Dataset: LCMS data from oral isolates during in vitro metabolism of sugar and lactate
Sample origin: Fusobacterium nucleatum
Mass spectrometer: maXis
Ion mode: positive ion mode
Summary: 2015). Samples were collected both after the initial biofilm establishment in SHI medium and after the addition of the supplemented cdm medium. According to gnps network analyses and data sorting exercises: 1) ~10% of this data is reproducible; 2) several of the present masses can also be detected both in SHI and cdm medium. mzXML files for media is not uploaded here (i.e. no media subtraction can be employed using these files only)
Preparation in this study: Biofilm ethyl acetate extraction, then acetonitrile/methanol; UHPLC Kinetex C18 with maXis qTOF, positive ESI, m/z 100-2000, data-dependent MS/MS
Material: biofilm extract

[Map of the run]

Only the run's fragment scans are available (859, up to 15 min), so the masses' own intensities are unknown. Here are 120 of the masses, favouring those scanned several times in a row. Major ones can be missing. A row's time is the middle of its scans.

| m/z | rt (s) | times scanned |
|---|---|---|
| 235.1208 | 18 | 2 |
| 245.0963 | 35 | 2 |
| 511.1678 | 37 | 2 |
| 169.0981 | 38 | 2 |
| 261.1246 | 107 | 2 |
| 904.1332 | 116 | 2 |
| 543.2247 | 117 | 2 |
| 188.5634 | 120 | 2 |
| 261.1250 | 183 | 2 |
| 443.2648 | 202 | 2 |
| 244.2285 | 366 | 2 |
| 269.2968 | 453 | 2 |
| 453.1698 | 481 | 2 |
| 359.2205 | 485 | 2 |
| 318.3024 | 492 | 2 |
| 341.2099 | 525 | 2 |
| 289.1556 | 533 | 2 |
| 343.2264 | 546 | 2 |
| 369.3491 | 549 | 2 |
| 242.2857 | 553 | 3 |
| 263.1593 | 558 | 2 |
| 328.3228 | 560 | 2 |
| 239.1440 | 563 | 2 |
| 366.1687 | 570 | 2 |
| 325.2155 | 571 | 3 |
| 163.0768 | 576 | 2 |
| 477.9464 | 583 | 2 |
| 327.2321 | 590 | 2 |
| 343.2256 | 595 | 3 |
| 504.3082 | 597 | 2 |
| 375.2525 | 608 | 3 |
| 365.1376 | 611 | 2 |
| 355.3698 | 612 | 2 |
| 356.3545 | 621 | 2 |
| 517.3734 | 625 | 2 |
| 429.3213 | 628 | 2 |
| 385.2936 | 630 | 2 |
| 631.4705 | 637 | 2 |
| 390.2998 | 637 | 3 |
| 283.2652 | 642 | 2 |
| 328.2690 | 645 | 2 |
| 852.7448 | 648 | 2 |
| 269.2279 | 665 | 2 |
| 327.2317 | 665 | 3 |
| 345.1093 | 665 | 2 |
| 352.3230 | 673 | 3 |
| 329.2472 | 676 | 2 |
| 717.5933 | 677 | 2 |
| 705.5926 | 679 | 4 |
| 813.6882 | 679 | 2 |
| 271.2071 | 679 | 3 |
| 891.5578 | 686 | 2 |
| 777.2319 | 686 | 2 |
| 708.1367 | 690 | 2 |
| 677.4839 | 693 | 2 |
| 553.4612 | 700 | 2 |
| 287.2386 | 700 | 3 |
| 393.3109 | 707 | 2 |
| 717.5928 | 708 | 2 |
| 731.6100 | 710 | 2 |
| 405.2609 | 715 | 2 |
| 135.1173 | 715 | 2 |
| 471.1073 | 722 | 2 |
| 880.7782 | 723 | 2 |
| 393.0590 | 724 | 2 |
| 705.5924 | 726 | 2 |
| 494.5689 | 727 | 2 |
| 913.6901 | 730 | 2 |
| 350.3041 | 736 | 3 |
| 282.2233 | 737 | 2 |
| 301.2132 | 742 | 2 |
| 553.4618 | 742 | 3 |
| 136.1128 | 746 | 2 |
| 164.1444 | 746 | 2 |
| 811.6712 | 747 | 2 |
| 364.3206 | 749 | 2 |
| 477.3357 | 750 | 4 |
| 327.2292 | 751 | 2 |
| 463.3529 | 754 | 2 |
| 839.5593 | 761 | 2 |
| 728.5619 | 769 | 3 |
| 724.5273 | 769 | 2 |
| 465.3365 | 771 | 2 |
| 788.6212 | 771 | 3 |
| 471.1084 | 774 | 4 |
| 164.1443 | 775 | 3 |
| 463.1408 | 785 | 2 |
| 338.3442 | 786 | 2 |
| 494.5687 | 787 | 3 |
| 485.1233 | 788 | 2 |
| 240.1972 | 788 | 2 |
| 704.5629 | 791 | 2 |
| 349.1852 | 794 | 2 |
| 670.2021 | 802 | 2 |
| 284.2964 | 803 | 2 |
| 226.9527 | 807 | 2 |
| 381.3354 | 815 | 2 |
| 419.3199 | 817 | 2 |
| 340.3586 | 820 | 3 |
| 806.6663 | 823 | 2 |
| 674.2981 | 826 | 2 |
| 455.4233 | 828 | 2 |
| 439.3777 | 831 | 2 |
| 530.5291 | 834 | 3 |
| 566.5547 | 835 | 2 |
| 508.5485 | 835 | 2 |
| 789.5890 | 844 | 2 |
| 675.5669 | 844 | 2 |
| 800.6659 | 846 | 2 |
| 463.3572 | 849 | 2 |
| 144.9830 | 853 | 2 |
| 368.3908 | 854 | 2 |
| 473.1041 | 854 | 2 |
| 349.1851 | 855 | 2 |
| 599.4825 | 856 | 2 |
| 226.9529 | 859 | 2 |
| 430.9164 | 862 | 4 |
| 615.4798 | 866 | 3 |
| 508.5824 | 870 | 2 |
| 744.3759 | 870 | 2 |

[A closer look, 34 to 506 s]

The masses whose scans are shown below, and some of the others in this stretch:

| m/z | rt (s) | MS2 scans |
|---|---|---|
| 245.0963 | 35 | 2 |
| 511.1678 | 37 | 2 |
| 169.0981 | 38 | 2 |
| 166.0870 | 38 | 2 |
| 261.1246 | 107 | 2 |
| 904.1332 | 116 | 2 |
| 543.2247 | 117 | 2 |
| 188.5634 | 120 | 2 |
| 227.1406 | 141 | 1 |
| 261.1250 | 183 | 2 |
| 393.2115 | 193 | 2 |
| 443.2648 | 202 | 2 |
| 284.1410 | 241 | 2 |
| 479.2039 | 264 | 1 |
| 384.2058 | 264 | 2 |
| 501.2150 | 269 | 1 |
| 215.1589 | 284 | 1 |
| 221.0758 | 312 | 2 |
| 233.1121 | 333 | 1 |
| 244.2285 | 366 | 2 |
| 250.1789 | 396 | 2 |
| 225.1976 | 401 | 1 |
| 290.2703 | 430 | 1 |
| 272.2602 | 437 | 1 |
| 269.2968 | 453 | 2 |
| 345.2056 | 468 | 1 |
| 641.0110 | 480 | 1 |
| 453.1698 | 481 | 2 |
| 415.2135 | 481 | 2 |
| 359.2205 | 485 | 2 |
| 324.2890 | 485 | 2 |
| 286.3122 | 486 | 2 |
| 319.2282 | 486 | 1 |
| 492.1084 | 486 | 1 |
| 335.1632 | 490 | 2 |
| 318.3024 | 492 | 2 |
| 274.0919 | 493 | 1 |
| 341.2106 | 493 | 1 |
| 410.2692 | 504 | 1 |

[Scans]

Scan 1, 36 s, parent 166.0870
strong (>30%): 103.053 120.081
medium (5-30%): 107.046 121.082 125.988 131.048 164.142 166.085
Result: Phenylalanine, NC(Cc1ccccc1)C(=O)O; C9H11NO2, [M+H]+. No standard was run. Estimated probability 0.90. Class: Carboxylic acids and derivatives.
Annotated peaks:
  166.085 C9H12NO2+ (precursor)
  131.048 C9H7O+ (loss of H2O + NH3)
  120.081 C8H10N+ phenylalanine immonium
  103.053 C8H7+ (loss of CH5NO2)
Chance of each structure for C9H11NO2 [M+H]+:
  90% Phenylalanine, NC(Cc1ccccc1)C(=O)O
  10% other

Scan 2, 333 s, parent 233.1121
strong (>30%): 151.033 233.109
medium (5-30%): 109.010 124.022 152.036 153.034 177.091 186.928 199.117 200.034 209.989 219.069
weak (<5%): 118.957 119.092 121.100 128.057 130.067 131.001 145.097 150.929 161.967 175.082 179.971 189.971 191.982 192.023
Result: Likely formula C13H16N2S ([M+H]+, ion C13H17N2S+). Estimated probability 0.91.
Annotated peaks:
  151.033 C7H7N2S+ (loss of C6H10)
  124.022 C6H6NS+
  121.100 C9H13+
  109.010 C6H5S+
Chance of each structure for C13H16N2S [M+H]+:
  43% N-Cyclohexyl-1,3-benzothiazol-2-amine, c1ccc2sc(NC3CCCCC3)nc2c1
  57% other

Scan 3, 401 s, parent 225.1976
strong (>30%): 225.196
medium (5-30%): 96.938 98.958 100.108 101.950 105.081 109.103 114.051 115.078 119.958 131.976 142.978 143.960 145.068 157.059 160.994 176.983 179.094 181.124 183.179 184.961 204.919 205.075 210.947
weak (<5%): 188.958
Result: Ion formula probably C13H25N2O+. This scan alone may not settle the call.

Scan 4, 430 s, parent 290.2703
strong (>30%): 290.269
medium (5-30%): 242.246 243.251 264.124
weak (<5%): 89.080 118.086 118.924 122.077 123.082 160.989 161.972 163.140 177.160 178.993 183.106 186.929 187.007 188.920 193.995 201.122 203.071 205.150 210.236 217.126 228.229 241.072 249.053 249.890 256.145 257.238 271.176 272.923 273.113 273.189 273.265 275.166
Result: Ion formula probably C16H36NO3+. This scan alone may not settle the call.

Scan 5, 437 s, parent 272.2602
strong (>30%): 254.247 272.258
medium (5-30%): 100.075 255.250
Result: Likely formula C16H33NO2 ([M+H]+, ion C16H34NO2+). Estimated probability 0.81.
Annotated peaks:
  272.258 C16H34NO2+ (precursor)
  254.247 C16H32NO+ (loss of H2O)
  100.075 C5H10NO+
Chance of each structure for C16H33NO2 [M+H]+:
  11% CCCCCCCCCCCCN1CCOC(O)C1 (in silico)
  89% other

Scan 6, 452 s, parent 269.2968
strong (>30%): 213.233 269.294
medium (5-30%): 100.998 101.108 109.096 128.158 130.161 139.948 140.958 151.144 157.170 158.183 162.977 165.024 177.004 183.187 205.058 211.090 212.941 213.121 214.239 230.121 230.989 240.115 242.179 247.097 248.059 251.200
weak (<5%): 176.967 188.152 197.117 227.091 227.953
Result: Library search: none. No confident formula. Neutral losses: C4H8 to 213.233. Low-mass fragments fit 157.170 C9H21N2+, 101.108 C5H13N2+.

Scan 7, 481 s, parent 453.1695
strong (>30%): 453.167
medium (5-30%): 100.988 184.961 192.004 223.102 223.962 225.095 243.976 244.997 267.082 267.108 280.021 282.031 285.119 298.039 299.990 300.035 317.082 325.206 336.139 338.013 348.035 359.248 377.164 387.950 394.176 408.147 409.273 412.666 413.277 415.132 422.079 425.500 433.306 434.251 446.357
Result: Ion formula probably C22H31KNaO6+. This ion alone may not settle the call. Some main peaks are unassigned, so the spectrum may be mixed.

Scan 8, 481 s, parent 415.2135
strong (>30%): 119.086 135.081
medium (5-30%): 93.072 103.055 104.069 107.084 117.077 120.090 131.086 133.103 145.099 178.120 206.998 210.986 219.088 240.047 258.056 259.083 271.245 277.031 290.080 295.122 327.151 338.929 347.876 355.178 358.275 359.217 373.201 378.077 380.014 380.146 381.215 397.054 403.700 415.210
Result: Likely formula C22H32O6 ([M+Na]+, ion C22H32NaO6+). Estimated probability 0.82.
Annotated peaks:
  415.210 C22H32NaO6+ (precursor)
  219.088 C9H15O6+
  135.081 C9H11O+
  131.086 C10H11+
  119.086 C9H11+
  103.055 C8H7+
Chance of each structure for C22H32O6 [M+Na]+:
  21% CC(=O)OC1(C)C(OC(=O)C2(C)OC2C)CCC2(C)CC(=O)C(=C(C)C)CC21
  79% other

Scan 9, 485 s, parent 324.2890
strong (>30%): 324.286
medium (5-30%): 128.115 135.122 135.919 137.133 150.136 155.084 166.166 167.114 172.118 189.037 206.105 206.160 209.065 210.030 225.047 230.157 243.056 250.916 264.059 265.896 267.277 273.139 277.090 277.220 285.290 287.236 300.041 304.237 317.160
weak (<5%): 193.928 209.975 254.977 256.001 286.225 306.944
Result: Ion formula probably C18H39NNaO2+. This ion alone may not settle the call.

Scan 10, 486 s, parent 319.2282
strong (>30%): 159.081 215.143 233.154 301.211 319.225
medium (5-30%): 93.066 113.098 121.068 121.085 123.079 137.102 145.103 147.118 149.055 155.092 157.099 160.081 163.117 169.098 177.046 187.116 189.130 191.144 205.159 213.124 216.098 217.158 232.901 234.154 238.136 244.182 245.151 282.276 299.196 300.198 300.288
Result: Composition C20H31O3+; not identified further.

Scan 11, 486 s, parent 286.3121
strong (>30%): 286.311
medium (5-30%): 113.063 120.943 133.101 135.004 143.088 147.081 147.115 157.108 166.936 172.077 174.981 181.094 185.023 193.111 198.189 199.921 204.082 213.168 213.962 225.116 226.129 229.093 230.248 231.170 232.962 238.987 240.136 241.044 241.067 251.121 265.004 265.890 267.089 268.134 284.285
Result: Ion formula probably C18H40NO+. This scan alone may not settle the call. Some main peaks are unassigned, so the spectrum may be mixed.

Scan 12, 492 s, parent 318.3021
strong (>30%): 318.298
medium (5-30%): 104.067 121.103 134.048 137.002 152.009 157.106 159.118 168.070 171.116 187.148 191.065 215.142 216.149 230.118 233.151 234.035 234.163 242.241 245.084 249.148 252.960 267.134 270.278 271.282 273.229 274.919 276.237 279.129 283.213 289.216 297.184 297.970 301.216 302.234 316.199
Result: Ion formula probably C18H40NO3+.

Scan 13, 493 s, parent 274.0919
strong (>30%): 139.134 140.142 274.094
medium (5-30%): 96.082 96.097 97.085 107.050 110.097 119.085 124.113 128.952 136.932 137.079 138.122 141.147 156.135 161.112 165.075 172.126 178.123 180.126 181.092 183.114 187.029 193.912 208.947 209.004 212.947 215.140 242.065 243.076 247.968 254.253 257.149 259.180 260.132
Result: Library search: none. No confident formula. Low-mass fragments fit 110.097 C7H12N+, 96.082 C6H10N+.

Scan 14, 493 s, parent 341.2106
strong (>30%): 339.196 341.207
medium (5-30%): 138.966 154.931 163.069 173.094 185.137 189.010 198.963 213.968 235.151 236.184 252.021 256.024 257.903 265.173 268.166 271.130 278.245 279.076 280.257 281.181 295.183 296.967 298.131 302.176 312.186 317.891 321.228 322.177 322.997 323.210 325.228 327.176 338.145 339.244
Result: Ion formula probably C20H30NaO3+. This ion alone may not settle the call.

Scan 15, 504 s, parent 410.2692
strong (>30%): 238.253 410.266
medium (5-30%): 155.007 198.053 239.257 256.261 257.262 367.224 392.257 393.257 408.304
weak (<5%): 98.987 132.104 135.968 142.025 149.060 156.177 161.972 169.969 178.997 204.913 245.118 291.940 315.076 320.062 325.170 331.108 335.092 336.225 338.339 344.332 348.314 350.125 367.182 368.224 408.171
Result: Ion formula probably C19H41NO6P+. Estimated probability 0.59.
Annotated peaks:
  410.266 C19H41NO6P+ (precursor)
  392.257 C19H39NO5P+ (loss of H2O)
  367.224 C17H36O6P+ (loss of C2H5N)
  256.261 C16H34NO+
  238.253 C16H32N+
  149.060 C9H9O2+
  142.025 C2H9NO4P+

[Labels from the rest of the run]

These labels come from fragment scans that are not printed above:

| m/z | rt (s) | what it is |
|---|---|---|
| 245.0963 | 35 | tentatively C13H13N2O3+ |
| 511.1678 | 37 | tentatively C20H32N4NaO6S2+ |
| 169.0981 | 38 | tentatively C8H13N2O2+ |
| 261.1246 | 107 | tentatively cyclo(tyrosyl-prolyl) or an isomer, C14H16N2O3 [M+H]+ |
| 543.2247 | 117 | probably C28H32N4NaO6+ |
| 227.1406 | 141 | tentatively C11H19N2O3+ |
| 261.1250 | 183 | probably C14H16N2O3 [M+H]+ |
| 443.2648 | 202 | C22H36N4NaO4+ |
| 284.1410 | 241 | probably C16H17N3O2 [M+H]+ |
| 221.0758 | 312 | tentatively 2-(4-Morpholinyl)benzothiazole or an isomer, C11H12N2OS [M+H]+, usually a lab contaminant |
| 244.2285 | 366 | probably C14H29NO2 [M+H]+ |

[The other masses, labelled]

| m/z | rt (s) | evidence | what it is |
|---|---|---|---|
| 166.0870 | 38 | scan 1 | Phenylalanine, C9H11NO2 [M+H]+ |
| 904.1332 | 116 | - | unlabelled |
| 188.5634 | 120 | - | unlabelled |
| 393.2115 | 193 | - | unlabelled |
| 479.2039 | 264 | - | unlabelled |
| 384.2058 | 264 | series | probably a PEG-type polymer or detergent, one of a series with steps of C2H4O |
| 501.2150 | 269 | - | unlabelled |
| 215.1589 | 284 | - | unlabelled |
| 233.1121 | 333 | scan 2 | probably C13H16N2S [M+H]+ |
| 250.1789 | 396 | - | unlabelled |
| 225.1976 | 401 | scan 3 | tentatively C13H25N2O+ |
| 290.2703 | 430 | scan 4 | tentatively C16H36NO3+ |
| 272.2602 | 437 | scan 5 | probably C16H33NO2 [M+H]+ |
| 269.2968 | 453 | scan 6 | unlabelled |
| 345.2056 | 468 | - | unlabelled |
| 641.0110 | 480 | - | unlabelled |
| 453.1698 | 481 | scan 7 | tentatively C22H31KNaO6+ (the spectrum may be mixed) |
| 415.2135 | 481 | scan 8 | probably C22H32O6 [M+Na]+ |
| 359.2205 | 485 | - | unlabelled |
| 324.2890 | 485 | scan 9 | tentatively C18H39NNaO2+ |
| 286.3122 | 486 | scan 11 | tentatively C18H40NO+ (the spectrum may be mixed) |
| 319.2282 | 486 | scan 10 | probably C20H31O3+ |
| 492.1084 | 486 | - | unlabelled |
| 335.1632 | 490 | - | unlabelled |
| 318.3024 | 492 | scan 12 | tentatively C18H40NO3+ |
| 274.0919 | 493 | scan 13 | unlabelled |
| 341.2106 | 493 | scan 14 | tentatively C20H30NaO3+ |
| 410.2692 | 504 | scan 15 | tentatively C19H41NO6P+ |